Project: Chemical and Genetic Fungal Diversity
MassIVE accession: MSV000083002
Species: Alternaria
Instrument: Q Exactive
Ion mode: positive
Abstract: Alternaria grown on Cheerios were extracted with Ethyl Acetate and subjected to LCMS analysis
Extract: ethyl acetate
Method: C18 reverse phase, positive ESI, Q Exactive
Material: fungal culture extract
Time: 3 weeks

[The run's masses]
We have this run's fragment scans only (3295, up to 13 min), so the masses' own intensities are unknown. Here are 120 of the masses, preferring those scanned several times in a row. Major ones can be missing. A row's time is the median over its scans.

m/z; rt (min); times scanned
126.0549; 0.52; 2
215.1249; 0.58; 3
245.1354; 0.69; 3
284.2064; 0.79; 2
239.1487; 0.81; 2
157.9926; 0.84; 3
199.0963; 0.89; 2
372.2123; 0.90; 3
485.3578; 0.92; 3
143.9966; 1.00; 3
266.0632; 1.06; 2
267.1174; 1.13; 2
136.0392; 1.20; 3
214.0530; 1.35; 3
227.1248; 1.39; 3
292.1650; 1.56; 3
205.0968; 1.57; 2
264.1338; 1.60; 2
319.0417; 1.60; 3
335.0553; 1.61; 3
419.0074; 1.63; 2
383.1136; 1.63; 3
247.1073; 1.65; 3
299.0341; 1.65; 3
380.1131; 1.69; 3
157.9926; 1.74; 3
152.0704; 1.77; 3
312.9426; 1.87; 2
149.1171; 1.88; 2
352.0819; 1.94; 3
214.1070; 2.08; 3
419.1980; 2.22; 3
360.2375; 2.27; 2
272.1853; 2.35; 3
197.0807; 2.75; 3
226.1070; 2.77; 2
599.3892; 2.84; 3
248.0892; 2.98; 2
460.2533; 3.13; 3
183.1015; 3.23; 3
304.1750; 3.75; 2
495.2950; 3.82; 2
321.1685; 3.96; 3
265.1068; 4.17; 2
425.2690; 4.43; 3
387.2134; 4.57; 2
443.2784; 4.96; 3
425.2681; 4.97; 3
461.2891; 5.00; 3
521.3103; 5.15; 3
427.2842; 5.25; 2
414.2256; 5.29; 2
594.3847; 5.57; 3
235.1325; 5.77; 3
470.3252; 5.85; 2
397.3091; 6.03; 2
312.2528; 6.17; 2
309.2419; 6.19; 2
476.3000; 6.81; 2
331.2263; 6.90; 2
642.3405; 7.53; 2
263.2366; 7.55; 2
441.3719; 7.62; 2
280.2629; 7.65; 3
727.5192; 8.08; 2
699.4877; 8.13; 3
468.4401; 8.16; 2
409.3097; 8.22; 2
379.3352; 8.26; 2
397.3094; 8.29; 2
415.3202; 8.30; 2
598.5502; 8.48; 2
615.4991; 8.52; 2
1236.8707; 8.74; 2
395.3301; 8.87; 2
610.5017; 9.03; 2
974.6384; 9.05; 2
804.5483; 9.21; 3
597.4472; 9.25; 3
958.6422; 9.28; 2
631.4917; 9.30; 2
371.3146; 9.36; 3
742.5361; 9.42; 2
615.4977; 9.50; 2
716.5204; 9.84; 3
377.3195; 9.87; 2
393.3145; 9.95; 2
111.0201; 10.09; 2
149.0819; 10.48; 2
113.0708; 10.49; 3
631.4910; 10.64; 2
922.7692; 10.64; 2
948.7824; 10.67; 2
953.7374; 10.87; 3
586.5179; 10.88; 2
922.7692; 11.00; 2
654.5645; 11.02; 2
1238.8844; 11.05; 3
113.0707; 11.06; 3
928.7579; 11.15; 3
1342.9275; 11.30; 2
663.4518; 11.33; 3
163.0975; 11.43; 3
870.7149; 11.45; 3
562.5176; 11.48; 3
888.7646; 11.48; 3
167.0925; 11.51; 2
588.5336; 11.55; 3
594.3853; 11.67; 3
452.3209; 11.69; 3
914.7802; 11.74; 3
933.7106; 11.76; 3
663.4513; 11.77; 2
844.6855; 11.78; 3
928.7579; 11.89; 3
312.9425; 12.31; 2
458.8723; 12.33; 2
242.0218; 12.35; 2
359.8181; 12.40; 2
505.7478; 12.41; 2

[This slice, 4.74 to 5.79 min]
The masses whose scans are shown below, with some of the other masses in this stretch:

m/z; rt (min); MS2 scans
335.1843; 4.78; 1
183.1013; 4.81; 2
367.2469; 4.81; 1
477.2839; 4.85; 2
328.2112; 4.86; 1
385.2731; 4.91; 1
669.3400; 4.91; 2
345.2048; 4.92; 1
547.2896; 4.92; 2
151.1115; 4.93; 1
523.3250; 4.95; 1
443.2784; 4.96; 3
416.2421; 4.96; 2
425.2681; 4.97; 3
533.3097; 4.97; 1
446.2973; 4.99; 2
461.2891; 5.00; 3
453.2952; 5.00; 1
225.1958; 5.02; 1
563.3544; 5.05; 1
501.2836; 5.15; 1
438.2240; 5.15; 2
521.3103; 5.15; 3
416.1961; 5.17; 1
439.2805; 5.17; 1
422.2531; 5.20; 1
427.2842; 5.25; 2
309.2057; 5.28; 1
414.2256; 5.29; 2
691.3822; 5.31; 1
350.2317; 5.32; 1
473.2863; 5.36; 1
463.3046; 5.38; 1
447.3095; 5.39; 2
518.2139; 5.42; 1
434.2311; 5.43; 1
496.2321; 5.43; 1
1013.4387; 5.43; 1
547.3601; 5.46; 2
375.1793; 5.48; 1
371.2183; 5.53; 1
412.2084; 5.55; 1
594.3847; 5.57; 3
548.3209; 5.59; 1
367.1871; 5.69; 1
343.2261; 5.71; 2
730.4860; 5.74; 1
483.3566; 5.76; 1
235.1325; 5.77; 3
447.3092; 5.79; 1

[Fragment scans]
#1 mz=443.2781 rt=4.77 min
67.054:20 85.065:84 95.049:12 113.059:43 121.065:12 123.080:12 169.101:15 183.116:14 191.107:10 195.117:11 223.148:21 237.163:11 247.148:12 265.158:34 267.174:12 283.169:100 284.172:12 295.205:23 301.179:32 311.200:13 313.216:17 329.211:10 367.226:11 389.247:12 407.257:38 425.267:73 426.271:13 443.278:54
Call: The ion is C27H39O5+. Estimated probability 1.00. Class: Steroids and steroid derivatives.

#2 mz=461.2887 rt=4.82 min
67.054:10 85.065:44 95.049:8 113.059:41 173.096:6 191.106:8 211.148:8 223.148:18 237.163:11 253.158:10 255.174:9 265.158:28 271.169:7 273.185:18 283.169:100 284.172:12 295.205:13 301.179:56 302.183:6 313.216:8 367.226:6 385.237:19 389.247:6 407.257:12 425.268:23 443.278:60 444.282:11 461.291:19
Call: Peaks explained: 443.278 C27H39O5+, 425.268 C27H37O4+, 301.179 C19H25O3+, 283.169 C19H23O2+, 113.059 C6H9O2+, 85.065 C5H9O+. The ion is C27H41O6+. Estimated probability 1.00.

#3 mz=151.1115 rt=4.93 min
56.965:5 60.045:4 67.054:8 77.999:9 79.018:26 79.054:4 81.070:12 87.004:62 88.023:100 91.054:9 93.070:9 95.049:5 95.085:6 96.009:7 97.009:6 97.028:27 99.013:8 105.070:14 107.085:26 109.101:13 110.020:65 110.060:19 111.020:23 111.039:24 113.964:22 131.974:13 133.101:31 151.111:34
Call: The ion is C10H15O+. Much of the strong signal is not assigned to this ion.

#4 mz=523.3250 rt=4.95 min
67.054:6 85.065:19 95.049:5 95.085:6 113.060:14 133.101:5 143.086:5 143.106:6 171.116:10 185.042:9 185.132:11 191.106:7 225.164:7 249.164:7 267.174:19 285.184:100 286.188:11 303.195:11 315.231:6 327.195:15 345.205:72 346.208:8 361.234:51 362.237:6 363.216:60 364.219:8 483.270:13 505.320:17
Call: C29H47O8+; most likely C29H46O8 as [M+H]+. No structure assigned. Estimated probability 0.99.

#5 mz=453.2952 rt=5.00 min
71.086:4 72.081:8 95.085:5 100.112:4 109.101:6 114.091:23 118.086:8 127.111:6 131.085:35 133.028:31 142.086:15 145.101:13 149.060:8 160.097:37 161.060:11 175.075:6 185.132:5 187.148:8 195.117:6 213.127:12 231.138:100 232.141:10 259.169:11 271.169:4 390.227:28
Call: Assigned product ions: 390.227 C22H32NO5+, 231.138 C15H19O2+, 160.097 C7H14NO3+, 133.028 C8H5O2+, 131.085 C10H11+, 114.091 C6H12NO+. C24H41N2O6+; most likely C24H37NO6 as [M+NH4]+. No structure assigned. Estimated probability 0.97.

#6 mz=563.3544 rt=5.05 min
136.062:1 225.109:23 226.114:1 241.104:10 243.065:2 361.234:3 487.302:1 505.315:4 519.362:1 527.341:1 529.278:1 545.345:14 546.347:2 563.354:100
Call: C30H52NaO8+; most likely C30H52O8 as [M+Na]+. No structure assigned. Estimated probability 0.94.

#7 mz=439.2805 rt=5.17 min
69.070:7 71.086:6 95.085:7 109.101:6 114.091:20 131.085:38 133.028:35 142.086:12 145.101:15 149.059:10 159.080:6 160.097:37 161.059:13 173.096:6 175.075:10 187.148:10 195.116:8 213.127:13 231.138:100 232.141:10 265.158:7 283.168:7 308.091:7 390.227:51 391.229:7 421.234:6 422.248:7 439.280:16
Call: C23H39N2O6+ fits the precursor's mass; [M+NH4]+ of C23H35NO6. Structure not assigned.

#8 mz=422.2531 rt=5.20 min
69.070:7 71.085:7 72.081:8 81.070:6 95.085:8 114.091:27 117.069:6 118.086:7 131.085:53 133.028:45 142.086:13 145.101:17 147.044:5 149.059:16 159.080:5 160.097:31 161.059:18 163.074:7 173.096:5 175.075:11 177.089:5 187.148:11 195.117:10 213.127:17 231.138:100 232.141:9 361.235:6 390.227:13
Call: Appears at about the same time as scan 7, and the two masses fit one molecule, C23H35NO6, as [M+NH4]+ there and [M+H]+ here. That would make the ion C23H36NO6+.

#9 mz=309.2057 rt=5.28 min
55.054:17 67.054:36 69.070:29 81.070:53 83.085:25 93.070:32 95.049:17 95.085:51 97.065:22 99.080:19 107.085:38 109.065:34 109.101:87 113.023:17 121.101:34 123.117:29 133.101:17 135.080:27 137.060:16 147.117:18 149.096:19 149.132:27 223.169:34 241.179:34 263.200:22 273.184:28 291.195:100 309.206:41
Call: Assigned product ions: 291.195 C18H27O3+, 109.101 C8H13+, 107.085 C8H11+, 95.085 C7H11+, 81.070 C6H9+, 67.054 C5H7+. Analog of Muronic acid (C=C1C(=O)OC(CCCCCCCCCCCCCC(C)=O)C1C(=O)O); mass difference -58.0419, -C3H6O. 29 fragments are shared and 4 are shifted. Likely C18H28O4, observed as [M+H]+. The formula is firmer than the structure.

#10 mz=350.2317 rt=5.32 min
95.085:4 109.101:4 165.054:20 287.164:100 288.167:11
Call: The ion is C20H32NO4+. Another ion of the same compound would help confirm this. Estimated probability 0.94.

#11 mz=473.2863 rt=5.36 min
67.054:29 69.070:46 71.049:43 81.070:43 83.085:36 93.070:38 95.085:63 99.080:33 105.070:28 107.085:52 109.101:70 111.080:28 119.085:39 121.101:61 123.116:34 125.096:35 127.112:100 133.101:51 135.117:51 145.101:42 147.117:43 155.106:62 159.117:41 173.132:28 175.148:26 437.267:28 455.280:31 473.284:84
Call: Assigned ions: 127.112 C8H15O+, 109.101 C8H13+, 95.085 C7H11+. Best formula C26H42O6 as [M+Na]+; not identified further.

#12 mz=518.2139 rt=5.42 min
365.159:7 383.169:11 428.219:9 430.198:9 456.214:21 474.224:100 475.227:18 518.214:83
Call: The ion is C28H33NNaO7+. Estimated probability 1.00. Class: Cytochalasans. Possibly formed in the source.

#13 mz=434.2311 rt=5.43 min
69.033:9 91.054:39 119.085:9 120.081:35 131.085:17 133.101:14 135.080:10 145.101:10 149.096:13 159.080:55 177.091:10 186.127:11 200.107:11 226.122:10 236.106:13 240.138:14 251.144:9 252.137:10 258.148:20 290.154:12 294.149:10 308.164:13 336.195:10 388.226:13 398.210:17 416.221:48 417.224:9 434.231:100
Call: The ion is C27H32NO4+. Possibly formed in the source. Estimated probability 0.98.

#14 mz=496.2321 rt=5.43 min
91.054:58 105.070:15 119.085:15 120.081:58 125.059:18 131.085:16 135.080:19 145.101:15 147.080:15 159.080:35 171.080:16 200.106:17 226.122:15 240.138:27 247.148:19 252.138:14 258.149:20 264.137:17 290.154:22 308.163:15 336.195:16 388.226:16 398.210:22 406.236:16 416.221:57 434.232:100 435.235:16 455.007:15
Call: Assigned product ions: 434.232 C27H32NO4+, 416.221 C27H30NO3+, 120.081 C8H10N+, 91.054 C7H7+. Level 3: C28H33NO7 | [M+H]+ | Cytochalasine or isomer | CC1CC=CC2C3OC3(C)C(C)C3C(Cc4ccccc4)NC(=O)C23OC(=O)OC=CC(C)(O)C1=O

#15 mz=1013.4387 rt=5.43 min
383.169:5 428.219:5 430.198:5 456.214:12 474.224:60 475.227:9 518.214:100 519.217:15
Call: Elutes with scan 14, and together they fit one molecule, C28H33NO7, as [M+H]+ there and [2M+Na]+ here. The ion is then C56H66N2NaO14+.

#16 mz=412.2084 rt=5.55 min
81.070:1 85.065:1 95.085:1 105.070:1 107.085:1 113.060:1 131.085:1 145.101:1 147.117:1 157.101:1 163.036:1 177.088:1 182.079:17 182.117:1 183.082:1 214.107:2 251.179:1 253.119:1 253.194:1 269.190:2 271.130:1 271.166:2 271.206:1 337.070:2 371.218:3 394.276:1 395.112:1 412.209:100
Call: C22H31NNaO5+; most likely C22H31NO5 as [M+Na]+. No structure assigned. Estimated probability 0.95.

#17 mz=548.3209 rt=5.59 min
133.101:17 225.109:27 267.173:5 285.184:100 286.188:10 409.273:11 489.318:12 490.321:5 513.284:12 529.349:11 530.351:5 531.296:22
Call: C27H48N3NaO5P+ fits the precursor's mass; [M+Na]+ of C27H48N3O5P. Structure not assigned.

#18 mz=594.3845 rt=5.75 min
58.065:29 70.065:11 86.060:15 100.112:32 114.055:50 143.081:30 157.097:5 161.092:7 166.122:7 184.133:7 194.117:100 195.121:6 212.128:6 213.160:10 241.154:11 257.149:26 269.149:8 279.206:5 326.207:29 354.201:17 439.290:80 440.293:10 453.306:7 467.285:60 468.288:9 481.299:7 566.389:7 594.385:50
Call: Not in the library, but it fragments like cyclo[N(Me)Ala-bAla-D-OLeu-Pro-Ile-N(Me)Ile] (CCC(C)C1NC(=O)C2CCCN2C(=O)C(CC(C)C)OC(=O)CCNC(=O)C(C)N(C)C(=O)C(C(C)CC)N(C)C1=O) offset by -14.0157 = -CH2. (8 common, 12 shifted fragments) Formula C30H51N5O7, [M+H]+. The link is tentative.

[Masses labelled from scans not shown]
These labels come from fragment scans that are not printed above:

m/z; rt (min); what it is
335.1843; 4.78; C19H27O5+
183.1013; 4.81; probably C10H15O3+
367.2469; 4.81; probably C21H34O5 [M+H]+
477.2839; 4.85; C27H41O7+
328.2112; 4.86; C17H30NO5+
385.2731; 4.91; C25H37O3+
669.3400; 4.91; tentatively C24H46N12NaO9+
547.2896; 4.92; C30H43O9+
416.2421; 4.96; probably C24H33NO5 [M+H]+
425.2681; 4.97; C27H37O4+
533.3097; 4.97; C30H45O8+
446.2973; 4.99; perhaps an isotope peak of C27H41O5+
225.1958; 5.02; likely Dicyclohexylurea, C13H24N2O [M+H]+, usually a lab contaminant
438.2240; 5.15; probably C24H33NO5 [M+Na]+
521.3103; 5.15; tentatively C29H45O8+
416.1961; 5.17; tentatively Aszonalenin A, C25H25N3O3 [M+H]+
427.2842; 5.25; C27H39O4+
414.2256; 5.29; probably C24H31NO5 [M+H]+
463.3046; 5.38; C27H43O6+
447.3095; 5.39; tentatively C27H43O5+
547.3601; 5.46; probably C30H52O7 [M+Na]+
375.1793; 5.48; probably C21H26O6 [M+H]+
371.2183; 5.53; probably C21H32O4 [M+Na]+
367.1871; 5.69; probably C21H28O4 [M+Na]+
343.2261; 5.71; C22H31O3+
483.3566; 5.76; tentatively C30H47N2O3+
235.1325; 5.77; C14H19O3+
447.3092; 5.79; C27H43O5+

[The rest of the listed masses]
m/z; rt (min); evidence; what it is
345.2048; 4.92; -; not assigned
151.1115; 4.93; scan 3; probably C10H15O+ (the spectrum may be mixed)
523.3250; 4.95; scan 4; probably C29H46O8 [M+H]+
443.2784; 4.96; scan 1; C27H39O5+
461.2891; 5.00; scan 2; C27H41O6+
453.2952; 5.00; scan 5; probably C24H37NO6 [M+NH4]+
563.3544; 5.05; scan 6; probably C30H52O8 [M+Na]+
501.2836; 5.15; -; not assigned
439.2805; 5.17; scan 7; probably C23H35NO6 [M+NH4]+
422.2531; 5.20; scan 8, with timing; probably [M+H]+ of the molecule that gives 439.2805 (C23H35NO6)
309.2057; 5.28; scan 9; probably C18H28O4 [M+H]+
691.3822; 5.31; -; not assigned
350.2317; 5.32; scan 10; probably C20H32NO4+
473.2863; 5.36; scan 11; probably C26H42O6 [M+Na]+
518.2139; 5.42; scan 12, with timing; probably [M+Na]+ of the molecule that gives 496.2321 (tentatively Cytochalasine or an isomer)
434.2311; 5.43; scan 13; C27H32NO4+
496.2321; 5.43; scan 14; tentatively Cytochalasine or an isomer, C28H33NO7 [M+H]+
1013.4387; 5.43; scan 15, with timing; probably [2M+Na]+ of the molecule that gives 496.2321 (tentatively Cytochalasine or an isomer)
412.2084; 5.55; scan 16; probably C22H31NO5 [M+Na]+
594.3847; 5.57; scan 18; probably C30H51N5O7 [M+H]+
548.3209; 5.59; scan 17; probably C27H48N3O5P [M+Na]+
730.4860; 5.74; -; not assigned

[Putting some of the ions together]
- At 5.17 min, 2 masses probably come from one molecule, C23H35NO6: 439.2805 [M+NH4]+ and 422.2531 [M+H]+.
- At 5.43 min, 3 masses probably come from one molecule, tentatively Cytochalasine or an isomer (C28H33NO7): 496.2321 [M+H]+, 518.2139 [M+Na]+ and 1013.4387 [2M+Na]+.